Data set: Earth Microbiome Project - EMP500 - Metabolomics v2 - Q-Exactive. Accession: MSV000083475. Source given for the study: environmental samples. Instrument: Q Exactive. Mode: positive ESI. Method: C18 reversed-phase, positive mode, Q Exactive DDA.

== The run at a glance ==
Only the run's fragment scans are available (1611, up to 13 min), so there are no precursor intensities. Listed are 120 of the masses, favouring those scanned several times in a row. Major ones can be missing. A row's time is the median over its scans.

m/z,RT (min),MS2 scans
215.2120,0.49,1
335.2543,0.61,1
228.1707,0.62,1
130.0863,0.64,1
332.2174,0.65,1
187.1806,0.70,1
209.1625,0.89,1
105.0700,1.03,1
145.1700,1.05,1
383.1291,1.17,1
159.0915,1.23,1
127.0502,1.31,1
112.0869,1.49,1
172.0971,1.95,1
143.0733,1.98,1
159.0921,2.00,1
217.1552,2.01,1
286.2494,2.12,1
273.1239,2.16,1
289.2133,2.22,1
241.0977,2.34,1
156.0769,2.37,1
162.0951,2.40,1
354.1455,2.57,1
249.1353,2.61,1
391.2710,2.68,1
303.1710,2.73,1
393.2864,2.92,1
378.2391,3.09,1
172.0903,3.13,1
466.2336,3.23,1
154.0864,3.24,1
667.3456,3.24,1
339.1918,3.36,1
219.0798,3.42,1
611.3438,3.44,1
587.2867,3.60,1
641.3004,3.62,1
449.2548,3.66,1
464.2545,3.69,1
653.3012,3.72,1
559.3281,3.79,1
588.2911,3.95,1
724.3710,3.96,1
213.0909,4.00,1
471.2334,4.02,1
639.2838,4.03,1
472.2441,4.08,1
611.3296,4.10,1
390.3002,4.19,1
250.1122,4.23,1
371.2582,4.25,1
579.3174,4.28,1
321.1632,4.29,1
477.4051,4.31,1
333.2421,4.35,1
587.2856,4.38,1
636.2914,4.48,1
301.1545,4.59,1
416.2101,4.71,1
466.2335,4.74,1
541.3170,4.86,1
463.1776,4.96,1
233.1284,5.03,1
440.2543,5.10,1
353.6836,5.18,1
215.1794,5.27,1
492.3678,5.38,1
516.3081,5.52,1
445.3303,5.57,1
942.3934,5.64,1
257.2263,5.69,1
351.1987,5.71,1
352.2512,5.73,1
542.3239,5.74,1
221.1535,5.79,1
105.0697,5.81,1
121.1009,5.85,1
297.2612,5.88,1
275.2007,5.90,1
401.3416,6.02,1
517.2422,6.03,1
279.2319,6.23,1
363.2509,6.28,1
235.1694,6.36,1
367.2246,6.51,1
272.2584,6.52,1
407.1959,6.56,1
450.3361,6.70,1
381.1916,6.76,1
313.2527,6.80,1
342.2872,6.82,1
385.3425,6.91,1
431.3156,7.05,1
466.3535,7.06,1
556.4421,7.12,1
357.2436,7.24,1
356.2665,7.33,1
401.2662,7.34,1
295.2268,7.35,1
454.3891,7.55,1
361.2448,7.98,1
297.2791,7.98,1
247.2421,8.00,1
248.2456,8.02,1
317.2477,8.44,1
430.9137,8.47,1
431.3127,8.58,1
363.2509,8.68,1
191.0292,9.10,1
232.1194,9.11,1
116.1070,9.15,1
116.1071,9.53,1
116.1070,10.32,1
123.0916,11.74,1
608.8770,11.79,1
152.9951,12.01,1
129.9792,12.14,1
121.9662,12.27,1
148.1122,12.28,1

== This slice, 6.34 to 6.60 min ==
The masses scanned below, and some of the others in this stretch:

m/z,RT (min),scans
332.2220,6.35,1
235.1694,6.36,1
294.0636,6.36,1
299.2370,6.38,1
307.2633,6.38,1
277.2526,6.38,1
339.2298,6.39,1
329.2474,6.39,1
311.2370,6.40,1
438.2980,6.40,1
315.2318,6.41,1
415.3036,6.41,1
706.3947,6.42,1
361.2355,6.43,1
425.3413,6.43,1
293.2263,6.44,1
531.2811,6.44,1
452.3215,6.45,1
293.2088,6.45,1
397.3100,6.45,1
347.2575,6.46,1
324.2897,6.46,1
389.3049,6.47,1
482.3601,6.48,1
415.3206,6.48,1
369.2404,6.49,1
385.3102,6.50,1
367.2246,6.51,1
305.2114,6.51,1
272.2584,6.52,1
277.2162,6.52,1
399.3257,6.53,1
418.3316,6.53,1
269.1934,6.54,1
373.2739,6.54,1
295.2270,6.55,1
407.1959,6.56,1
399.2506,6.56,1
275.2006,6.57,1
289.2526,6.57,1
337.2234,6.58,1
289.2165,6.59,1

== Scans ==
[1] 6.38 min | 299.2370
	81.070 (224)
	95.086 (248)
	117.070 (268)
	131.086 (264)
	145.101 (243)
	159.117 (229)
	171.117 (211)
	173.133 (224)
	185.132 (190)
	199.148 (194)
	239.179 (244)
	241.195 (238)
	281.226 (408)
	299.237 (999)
The ion is C21H31O+. Estimated probability 1.00.
Peak assignments:
81.070: C6H9+
95.086: C7H11+
117.070: C9H9+
131.086: C10H11+
145.101: C11H13+
159.117: C12H15+
171.117: C13H15+
173.133: C13H17+
185.132: C14H17+
199.148: C15H19+
239.179: C18H23+
241.195: C18H25+
281.226: C21H29+
299.237: precursor

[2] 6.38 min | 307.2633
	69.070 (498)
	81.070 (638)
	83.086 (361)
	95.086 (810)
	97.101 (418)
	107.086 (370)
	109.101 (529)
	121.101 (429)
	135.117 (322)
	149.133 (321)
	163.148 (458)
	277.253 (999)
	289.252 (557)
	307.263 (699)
The ion is C20H35O2+. Estimated probability 1.00.
Peak assignments:
69.070: C5H9+
81.070: C6H9+
83.086: C6H11+
95.086: C7H11+
97.101: C7H13+
107.086: C8H11+
109.101: C8H13+
121.101: C9H13+
135.117: C10H15+
149.133: C11H17+
163.148: C12H19+
277.253: C19H33O+
289.252: C20H33O+
307.263: precursor

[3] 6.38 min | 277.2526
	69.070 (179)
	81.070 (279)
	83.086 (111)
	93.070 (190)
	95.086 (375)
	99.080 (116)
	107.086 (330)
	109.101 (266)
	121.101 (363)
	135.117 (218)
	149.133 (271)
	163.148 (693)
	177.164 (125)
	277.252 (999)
The ion is C19H33O+. Estimated probability 1.00.
Peak assignments:
69.070: C5H9+
81.070: C6H9+
83.086: C6H11+
93.070: C7H9+
95.086: C7H11+
99.080: C6H11O+
107.086: C8H11+
109.101: C8H13+
121.101: C9H13+
135.117: C10H15+
149.133: C11H17+
163.148: C12H19+
177.164: C13H21+
277.252: precursor

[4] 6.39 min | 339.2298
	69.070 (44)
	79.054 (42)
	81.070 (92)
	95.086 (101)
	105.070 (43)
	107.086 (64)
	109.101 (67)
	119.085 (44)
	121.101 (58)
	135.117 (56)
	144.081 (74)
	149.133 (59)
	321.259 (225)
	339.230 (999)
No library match. No formula scored well. Fragments with one fitting formula: 149.133 C11H17+, 135.117 C10H15+, 121.101 C9H13+, 119.085 C9H11+, 109.101 C8H13+, 107.086 C8H11+, 105.070 C8H9+, 95.086 C7H11+, 81.070 C6H9+, 79.054 C6H7+, 69.070 C5H9+.

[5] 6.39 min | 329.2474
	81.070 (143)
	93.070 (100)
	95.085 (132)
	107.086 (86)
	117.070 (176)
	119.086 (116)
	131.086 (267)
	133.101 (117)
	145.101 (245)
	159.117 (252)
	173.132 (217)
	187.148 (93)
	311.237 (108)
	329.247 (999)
The ion is C22H33O2+. Estimated probability 1.00.
Peak assignments:
81.070: C6H9+
93.070: C7H9+
95.085: C7H11+
107.086: C8H11+
117.070: C9H9+
119.086: C9H11+
131.086: C10H11+
133.101: C10H13+
145.101: C11H13+
159.117: C12H15+
173.132: C13H17+
187.148: C14H19+
311.237: C22H31O+
329.247: precursor

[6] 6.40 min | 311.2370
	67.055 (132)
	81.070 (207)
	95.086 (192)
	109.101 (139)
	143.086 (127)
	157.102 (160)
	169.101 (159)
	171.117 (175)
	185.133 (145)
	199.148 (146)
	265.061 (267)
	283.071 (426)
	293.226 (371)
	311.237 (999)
The ion is C22H31O+. Estimated probability 0.99.
Peak assignments:
67.055: C5H7+
81.070: C6H9+
95.086: C7H11+
109.101: C8H13+
143.086: C11H11+
157.102: C12H13+
169.101: C13H13+
171.117: C13H15+
185.133: C14H17+
199.148: C15H19+
293.226: C22H29+
311.237: precursor

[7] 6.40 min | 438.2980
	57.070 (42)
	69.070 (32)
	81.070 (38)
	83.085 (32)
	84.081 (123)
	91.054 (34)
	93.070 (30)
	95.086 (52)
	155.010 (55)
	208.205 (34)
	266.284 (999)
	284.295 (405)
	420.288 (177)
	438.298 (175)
Level 3: C21H44NO6P | [M+H]+ | LPE O-16:1 or isomer. (ether lysophosphatidylethanolamine).
Peak assignments:
81.070: C6H9+
83.085: C6H11+
84.081: C5H10N+
95.086: C7H11+
155.010: C3H8O5P+
266.284: C18H36N+
284.295: C18H38NO+
420.288: C21H43NO5P+
438.298: precursor

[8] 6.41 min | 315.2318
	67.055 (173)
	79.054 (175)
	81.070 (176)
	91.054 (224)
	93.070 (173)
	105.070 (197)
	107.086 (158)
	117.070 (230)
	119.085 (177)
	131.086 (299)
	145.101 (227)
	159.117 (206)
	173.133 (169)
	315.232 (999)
A weak lead: FA 20:5;O methyl ester, C21H32O3, [M+H-H2O]+. Estimated probability 0.80.
Peak assignments:
67.055: C5H7+
79.054: C6H7+
81.070: C6H9+
91.054: C7H7+
93.070: C7H9+
105.070: C8H9+
107.086: C8H11+
117.070: C9H9+
119.085: C9H11+
131.086: C10H11+
145.101: C11H13+
159.117: C12H15+
173.133: C13H17+
315.232: precursor

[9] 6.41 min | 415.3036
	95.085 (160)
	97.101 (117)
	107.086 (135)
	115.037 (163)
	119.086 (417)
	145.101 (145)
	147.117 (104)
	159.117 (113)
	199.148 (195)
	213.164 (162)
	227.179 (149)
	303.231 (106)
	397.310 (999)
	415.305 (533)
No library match. No formula scored well. Fragments with one fitting formula: 159.117 C12H15+, 147.117 C11H15+, 145.101 C11H13+, 119.086 C9H11+, 107.086 C8H11+, 97.101 C7H13+, 95.085 C7H11+.

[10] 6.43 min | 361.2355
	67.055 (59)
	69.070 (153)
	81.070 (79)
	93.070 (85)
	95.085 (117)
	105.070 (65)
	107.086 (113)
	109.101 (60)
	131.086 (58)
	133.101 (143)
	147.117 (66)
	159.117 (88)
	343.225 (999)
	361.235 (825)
Ion formula probably C20H34NaO4+. Estimated probability 0.56.
Peak assignments:
67.055: C5H7+
69.070: C5H9+
81.070: C6H9+
93.070: C7H9+
95.085: C7H11+
105.070: C8H9+
107.086: C8H11+
109.101: C8H13+
131.086: C10H11+
133.101: C10H13+
147.117: C11H15+
159.117: C12H15+
343.225: C20H32NaO3+
361.235: precursor

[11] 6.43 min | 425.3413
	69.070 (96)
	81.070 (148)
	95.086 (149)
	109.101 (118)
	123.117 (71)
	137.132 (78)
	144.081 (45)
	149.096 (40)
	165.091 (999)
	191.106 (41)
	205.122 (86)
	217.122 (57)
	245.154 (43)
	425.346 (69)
Ion C29H45O2+, likely [M+H]+ of C29H44O2; structure open. Estimated probability 0.94. Likely class: Prenol lipids.
Peak assignments:
69.070: C5H9+
81.070: C6H9+
95.086: C7H11+
109.101: C8H13+
123.117: C9H15+
137.132: C10H17+
149.096: C10H13O+
165.091: C10H13O2+
191.106: C12H15O2+
205.122: C13H17O2+
217.122: C14H17O2+
245.154: C16H21O2+
425.346: precursor
Possible structures for C29H44O2 [M+H]+ (probability):
alpha-Tocotrienol, CC(C)=CCCC(C)=CCCC(C)=CCCC1(C)CCc2c(C)c(O)c(C)c(C)c2O1, p=0.51
C=CC(=C(C)CCC=C(C)CCCC(C)C)C1(C)CCc2c(C)c(O)c(C)c(C)c2O1, p=0.03
something else, p=0.46

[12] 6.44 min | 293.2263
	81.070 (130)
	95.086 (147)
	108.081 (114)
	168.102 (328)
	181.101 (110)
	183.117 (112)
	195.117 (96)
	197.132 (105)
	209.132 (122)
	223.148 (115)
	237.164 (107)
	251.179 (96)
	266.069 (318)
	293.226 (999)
Ion formula probably C22H29+. Another ion of the same compound would help confirm this. Estimated probability 0.82.
Peak assignments:
81.070: C6H9+
95.086: C7H11+
181.101: C14H13+
183.117: C14H15+
195.117: C15H15+
197.132: C15H17+
209.132: C16H17+
223.148: C17H19+
237.164: C18H21+
251.179: C19H23+
293.226: precursor

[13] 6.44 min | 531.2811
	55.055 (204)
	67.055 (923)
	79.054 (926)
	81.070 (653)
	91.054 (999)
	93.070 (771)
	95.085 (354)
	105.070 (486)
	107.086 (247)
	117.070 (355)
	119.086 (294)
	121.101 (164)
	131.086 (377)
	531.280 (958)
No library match. Ranked ion formulas (unconfirmed): C26H43O11+, score 0.49; C27H47O6S2+, score 0.11. Fragments with one fitting formula: 131.086 C10H11+, 121.101 C9H13+, 119.086 C9H11+, 117.070 C9H9+, 107.086 C8H11+, 105.070 C8H9+, 95.085 C7H11+, 93.070 C7H9+, 91.054 C7H7+, 81.070 C6H9+, 79.054 C6H7+, 67.055 C5H7+, 55.055 C4H7+.

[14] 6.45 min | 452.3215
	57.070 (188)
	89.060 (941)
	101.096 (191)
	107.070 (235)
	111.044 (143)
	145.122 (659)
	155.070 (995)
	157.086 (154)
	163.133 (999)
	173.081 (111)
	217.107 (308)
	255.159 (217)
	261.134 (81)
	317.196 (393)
[M+NH4]+ of C22H42O8, probably Bis[2-(2-butoxyethoxy)ethyl] hexandioate, CCCCOCCOCCOC(=O)CCCCC(=O)OCCOCCOCCCC. Estimated probability 0.71.
Peak assignments:
57.070: C4H9+ (piece *CCCC)
89.060: C4H9O2+
101.096: C6H13O+ (piece *CCOCCCC)
107.070: C4H11O3+
111.044: C6H7O2+
145.122: C8H17O2+ (piece *CCOCCOCCCC)
155.070: C8H11O3+
157.086: C8H13O3+
163.133: C8H19O3+ (piece *OCCOCCOCCCC)
173.081: C8H13O4+
217.107: C10H17O5+
Possible structures for C22H42O8 [M+NH4]+ (probability):
Bis[2-(2-butoxyethoxy)ethyl] hexandioate, CCCCOCCOCCOC(=O)CCCCC(=O)OCCOCCOCCCC, p=0.71
bis[2-(2-butoxyethoxy)ethyl] 2-propylpropanedioate, CCCCOCCOCCOC(=O)C(CCC)C(=O)OCCOCCOCCCC, p=0.03
something else, p=0.26

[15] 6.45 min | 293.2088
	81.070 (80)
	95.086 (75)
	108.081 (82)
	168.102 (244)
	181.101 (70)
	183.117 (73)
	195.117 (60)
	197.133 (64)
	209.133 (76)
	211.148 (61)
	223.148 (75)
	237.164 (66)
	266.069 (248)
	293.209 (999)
The ion is C16H30NaO3+. Another ion of the same compound would help confirm this.

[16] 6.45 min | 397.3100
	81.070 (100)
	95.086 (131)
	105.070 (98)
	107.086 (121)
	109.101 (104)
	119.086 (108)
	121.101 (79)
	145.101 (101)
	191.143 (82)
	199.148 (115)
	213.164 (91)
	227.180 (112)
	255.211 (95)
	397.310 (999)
The ion is C27H41O2+. Estimated probability 1.00. Likely class: Steroids and steroid derivatives.
Peak assignments:
81.070: C6H9+
95.086: C7H11+
105.070: C8H9+
107.086: C8H11+
109.101: C8H13+
119.086: C9H11+
121.101: C9H13+
145.101: C11H13+
191.143: C13H19O+
199.148: C15H19+
213.164: C16H21+
227.180: C17H23+
255.211: C19H27+
397.310: precursor

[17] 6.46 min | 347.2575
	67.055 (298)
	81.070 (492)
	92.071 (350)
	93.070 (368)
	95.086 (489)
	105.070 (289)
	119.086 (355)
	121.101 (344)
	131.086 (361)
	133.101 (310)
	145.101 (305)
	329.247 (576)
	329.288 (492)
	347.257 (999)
The ion is C22H35O3+. Estimated probability 1.00.
Peak assignments:
67.055: C5H7+
81.070: C6H9+
93.070: C7H9+
95.086: C7H11+
105.070: C8H9+
119.086: C9H11+
121.101: C9H13+
131.086: C10H11+
133.101: C10H13+
145.101: C11H13+
329.247: C22H33O2+
347.257: precursor

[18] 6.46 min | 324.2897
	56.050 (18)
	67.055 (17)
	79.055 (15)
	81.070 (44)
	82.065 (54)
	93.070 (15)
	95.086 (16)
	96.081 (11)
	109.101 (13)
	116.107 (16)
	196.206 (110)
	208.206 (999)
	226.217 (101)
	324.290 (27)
A weak lead: Cer 20:1;O2, C20H39NO3, [M+H-H2O]+. Estimated probability 0.57.
Peak assignments:
81.070: C6H9+
82.065: C5H8N+
196.206: C13H26N+
208.206: C14H26N+
226.217: C14H28NO+
324.290: precursor

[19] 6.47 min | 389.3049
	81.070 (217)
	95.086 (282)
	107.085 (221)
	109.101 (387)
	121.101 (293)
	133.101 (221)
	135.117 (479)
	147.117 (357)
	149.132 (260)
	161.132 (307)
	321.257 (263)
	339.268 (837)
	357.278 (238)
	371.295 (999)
The ion is C25H41O3+. Estimated probability 1.00. Likely class: Steroids and steroid derivatives.
Peak assignments:
81.070: C6H9+
95.086: C7H11+
107.085: C8H11+
109.101: C8H13+
121.101: C9H13+
133.101: C10H13+
135.117: C10H15+
147.117: C11H15+
149.132: C11H17+
161.132: C12H17+
321.257: C24H33+
339.268: C24H35O+
357.278: C24H37O2+
371.295: C25H39O2+
Possible structures for C25H42O4 [M+H-H2O]+ (probability):
Methyl Deoxycholate, COC(=O)CCC(C)C1CCC2C3CCC4CC(O)CCC4(C)C3CC(O)C12C, p=0.23
COC1CCC2(C)C(CCC3C2CC(O)C2(C)C(C(C)CCC(=O)O)CCC32)C1, p=0.03
something else, p=0.74

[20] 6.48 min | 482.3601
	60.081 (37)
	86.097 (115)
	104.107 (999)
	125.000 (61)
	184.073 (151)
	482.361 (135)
[M+H]+ of LPC O-16:0, C24H52NO6P; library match, given at the level the spectrum supports. Compound class: ether lysophosphatidylcholine.
Peak assignments:
60.081: C3H10N+
86.097: C5H12N+
104.107: C5H14NO+
125.000: C2H6O4P+
184.073: C5H15NO4P+
482.361: precursor

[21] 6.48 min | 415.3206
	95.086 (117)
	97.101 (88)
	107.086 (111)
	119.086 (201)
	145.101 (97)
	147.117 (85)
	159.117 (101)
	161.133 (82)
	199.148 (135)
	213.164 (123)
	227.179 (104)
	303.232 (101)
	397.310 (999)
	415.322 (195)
The ion is C27H43O3+. Estimated probability 1.00. Likely class: Steroids and steroid derivatives.
Peak assignments:
95.086: C7H11+
97.101: C7H13+
107.086: C8H11+
119.086: C9H11+
145.101: C11H13+
147.117: C11H15+
159.117: C12H15+
161.133: C12H17+
199.148: C15H19+
213.164: C16H21+
227.179: C17H23+
303.232: C20H31O2+
397.310: C27H41O2+
415.322: precursor

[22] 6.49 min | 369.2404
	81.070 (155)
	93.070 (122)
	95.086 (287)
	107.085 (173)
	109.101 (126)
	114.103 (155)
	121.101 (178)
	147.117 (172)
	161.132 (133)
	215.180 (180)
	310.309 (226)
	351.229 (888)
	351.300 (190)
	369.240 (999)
Ion C22H34NaO3+, likely [M+Na]+ of C22H34O3; structure open. Estimated probability 0.82.
Peak assignments:
81.070: C6H9+
93.070: C7H9+
95.086: C7H11+
107.085: C8H11+
109.101: C8H13+
121.101: C9H13+
147.117: C11H15+
161.132: C12H17+
215.180: C16H23+
351.229: C22H32NaO2+
369.240: precursor
Possible structures for C22H34O3 [M+Na]+ (probability):
CC12CCC3C(CCC4CC(O)CCC43C)C1CCC2C=CC(=O)O, p=0.06
3Beta-Hydroxy-23,24-Bisnorchol-5-Enic Acid, CC(C(=O)O)C1CCC2C3CC=C4CC(O)CCC4(C)C3CCC12C, p=0.05
something else, p=0.89

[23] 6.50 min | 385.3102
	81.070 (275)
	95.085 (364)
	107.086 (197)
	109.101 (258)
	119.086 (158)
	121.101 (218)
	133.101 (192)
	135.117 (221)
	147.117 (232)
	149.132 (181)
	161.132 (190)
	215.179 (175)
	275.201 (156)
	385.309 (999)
Precursor ion composition C26H41O2+; no structure assigned.
Peak assignments:
81.070: C6H9+
95.085: C7H11+
107.086: C8H11+
109.101: C8H13+
119.086: C9H11+
121.101: C9H13+
133.101: C10H13+
135.117: C10H15+
147.117: C11H15+
149.132: C11H17+
161.132: C12H17+
215.179: C16H23+
275.201: C18H27O2+
385.309: precursor

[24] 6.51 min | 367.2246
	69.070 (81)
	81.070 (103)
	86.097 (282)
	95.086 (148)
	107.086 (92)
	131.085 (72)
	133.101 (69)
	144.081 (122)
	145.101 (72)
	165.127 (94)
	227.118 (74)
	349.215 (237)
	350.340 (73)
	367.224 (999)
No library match. No formula scored well. Losses from the precursor: H2O to 349.215. Fragments with one fitting formula: 165.127 C11H17O+, 145.101 C11H13+, 144.081 C10H10N+, 133.101 C10H13+, 131.085 C10H11+, 107.086 C8H11+, 95.086 C7H11+, 86.097 C5H12N+, 81.070 C6H9+, 69.070 C5H9+.

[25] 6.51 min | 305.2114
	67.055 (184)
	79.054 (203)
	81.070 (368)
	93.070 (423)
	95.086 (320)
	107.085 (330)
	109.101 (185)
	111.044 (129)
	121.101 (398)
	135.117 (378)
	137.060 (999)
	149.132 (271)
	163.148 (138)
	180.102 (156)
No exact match. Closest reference: FA 18:3;O ([M+H-H2O]+ 277.2162), shifted by +27.9949 (+CO). (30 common, 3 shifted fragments) That gives C19H29O3+. Treat the relationship as a lead only.
Peak assignments:
67.055: C5H7+
79.054: C6H7+
81.070: C6H9+
93.070: C7H9+
95.086: C7H11+
107.085: C8H11+
109.101: C8H13+
111.044: C6H7O2+
121.101: C9H13+
135.117: C10H15+
137.060: C8H9O2+
149.132: C11H17+
163.148: C12H19+

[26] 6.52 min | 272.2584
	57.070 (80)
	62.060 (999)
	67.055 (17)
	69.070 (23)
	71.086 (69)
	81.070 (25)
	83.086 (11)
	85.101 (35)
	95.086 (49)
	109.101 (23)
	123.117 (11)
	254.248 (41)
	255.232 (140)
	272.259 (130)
Putatively Myristoyl Ethanolamide (C16H33NO2, [M+H]+): CCCCCCCCCCCCCC(=O)NCCO The spectrum does not place double bonds or branches. Belongs to Organonitrogen compounds.
Peak assignments:
57.070: C4H9+
62.060: C2H8NO+
67.055: C5H7+
69.070: C5H9+
71.086: C5H11+
81.070: C6H9+
83.086: C6H11+
85.101: C6H13+
95.086: C7H11+
254.248: C16H32NO+
272.259: precursor

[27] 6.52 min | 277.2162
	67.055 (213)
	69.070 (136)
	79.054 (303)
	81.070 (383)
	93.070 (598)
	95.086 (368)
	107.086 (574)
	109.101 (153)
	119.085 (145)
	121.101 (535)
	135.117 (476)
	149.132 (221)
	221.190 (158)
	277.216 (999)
The ion is C18H29O2+. Estimated probability 1.00.
Peak assignments:
67.055: C5H7+
69.070: C5H9+
79.054: C6H7+
81.070: C6H9+
93.070: C7H9+
95.086: C7H11+
107.086: C8H11+
109.101: C8H13+
119.085: C9H11+
121.101: C9H13+
135.117: C10H15+
149.132: C11H17+
221.190: C15H25O+
277.216: precursor

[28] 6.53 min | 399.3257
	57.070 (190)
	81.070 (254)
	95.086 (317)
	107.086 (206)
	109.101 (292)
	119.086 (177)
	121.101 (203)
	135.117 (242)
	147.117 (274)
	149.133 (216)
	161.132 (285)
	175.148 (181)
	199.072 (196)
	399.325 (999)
The ion is C27H43O2+. Estimated probability 1.00. Likely class: Steroids and steroid derivatives. May be an in-source fragment.
Peak assignments:
57.070: C4H9+
81.070: C6H9+
95.086: C7H11+
107.086: C8H11+
109.101: C8H13+
119.086: C9H11+
121.101: C9H13+
135.117: C10H15+
147.117: C11H15+
149.133: C11H17+
161.132: C12H17+
175.148: C13H19+
399.325: precursor

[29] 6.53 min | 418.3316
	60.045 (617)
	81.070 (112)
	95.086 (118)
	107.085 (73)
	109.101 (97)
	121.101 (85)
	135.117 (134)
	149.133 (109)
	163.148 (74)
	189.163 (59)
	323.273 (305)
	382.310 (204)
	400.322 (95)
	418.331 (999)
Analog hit: Lithocholyl Ethanolamine | CC(CCC(=O)NCCO)C1CCC2C3CCC4CC(O)CCC4(C)C3CCC12C | [M+H]+ | delta -2.0157 | -H2. (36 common, 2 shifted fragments) Likely C26H43NO3, observed as [M+H]+. Reads as two fewer hydrogens (one more ring or double bond). The formula is firmer than the structure.
Peak assignments:
60.045: C2H6NO+
81.070: C6H9+
95.086: C7H11+
107.085: C8H11+
109.101: C8H13+
121.101: C9H13+
135.117: C10H15+
149.133: C11H17+
163.148: C12H19+
189.163: C14H21+
323.273: C24H35+
400.322: C26H42NO2+
418.331: precursor

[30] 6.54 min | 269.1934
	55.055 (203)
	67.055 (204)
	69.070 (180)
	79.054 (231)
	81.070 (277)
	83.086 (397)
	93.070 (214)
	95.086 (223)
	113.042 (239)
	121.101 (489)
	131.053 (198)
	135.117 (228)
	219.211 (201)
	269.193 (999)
Ion formula probably C16H29OS+. Estimated probability 0.59.
Peak assignments:
55.055: C4H7+
67.055: C5H7+
69.070: C5H9+
79.054: C6H7+
81.070: C6H9+
83.086: C6H11+
93.070: C7H9+
95.086: C7H11+
113.042: C6H9S+
121.101: C9H13+
131.053: C6H11OS+
135.117: C10H15+
219.211: C16H27+
269.193: precursor

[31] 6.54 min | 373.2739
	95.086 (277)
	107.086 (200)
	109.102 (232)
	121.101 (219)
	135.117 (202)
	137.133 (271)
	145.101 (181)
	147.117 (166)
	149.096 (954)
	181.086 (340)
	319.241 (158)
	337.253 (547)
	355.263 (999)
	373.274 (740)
The ion is C24H37O3+. Estimated probability 1.00. Likely class: Steroids and steroid derivatives.
Peak assignments:
95.086: C7H11+
107.086: C8H11+
109.102: C8H13+
121.101: C9H13+
135.117: C10H15+
137.133: C10H17+
145.101: C11H13+
147.117: C11H15+
149.096: C10H13O+
181.086: C10H13O3+
319.241: C24H31+
337.253: C24H33O+
355.263: C24H35O2+
373.274: precursor

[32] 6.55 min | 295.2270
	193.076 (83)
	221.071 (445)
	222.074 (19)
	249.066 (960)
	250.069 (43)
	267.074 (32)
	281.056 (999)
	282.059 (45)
The ion is C18H31O3+. A better scan would help confirm this. Much of the strong signal is not assigned to this ion.

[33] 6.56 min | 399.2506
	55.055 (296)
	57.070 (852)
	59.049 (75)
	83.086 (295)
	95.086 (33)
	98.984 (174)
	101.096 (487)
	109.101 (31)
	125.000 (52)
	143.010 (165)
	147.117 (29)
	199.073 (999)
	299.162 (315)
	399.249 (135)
Tri(butoxyethyl)phosphate, CCCCOCCOP(=O)(OCCOCCCC)OCCOCCCC; C18H39O7P, [M+H]+. No standard was run. Estimated probability 0.97. Likely class: Organic phosphoric acids and derivatives.
Peak assignments:
55.055: C4H7+
57.070: C4H9+ (piece *CCCC)
59.049: C3H7O+
83.086: C6H11+
98.984: H4O4P+
101.096: C6H13O+ (piece *CCOCCCC)
125.000: C2H6O4P+
143.010: C2H8O5P+
199.073: C6H16O5P+
299.162: C12H28O6P+ (piece *OP(=O)(OCCOCCCC)OCCOCCCC)
399.249: precursor
Possible structures for C18H39O7P [M+H]+ (probability):
Tri(butoxyethyl)phosphate, CCCCOCCOP(=O)(OCCOCCCC)OCCOCCCC, p=0.97
something else, p=0.03

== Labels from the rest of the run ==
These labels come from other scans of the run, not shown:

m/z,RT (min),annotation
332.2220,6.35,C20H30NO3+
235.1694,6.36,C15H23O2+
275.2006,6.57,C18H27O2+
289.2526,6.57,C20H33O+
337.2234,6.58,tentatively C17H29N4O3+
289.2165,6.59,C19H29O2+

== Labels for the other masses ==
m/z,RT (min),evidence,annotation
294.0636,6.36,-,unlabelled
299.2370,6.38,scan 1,C21H31O+
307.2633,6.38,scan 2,C20H35O2+
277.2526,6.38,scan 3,C19H33O+
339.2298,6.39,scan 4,unlabelled
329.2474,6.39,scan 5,C22H33O2+
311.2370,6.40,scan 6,C22H31O+
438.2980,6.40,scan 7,"tentatively LPE O-16:1 or an isomer, C21H44NO6P [M+H]+"
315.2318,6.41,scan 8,"tentatively FA 20:5;O methyl ester, C21H32O3 [M+H-H2O]+"
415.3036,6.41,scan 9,unlabelled
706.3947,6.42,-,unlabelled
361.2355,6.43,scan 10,tentatively C20H34NaO4+
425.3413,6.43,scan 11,probably C29H44O2 [M+H]+
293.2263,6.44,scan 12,tentatively C22H29+
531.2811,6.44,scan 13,unlabelled
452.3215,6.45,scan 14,"likely Bis[2-(2-butoxyethoxy)ethyl] hexandioate, C22H42O8 [M+NH4]+, usually a lab contaminant"
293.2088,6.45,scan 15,probably C16H30NaO3+
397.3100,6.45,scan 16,C27H41O2+
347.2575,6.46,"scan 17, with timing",probably [M+H]+ of the molecule that gives 369.2404 (C22H34O3)
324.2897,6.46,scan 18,"tentatively Cer 20:1;O2, C20H39NO3 [M+H-H2O]+"
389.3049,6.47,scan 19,C25H41O3+
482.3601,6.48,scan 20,"putatively LPC O-16:0, C24H52NO6P [M+H]+"
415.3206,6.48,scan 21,C27H43O3+
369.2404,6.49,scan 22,probably C22H34O3 [M+Na]+
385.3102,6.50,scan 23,C26H41O2+
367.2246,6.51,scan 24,unlabelled
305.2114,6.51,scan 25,C19H29O3+
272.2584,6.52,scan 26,"putatively Myristoyl Ethanolamide or an isomer, C16H33NO2 [M+H]+"
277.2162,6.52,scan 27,C18H29O2+
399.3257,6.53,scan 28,C27H43O2+
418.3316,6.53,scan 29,probably C26H43NO3 [M+H]+
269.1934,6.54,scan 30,tentatively C16H29OS+
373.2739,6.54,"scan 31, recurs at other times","C24H37O3+ (perhaps background, or a peak's tail)"
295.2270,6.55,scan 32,probably C18H31O3+ (the spectrum may be mixed)
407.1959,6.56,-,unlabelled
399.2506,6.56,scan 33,"Tri(butoxyethyl)phosphate, C18H39O7P [M+H]+, usually a lab contaminant"

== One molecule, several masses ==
- At 6.49 min, 2 masses probably come from one molecule, C22H34O3: 369.2404 [M+Na]+ and 347.2575 [M+H]+.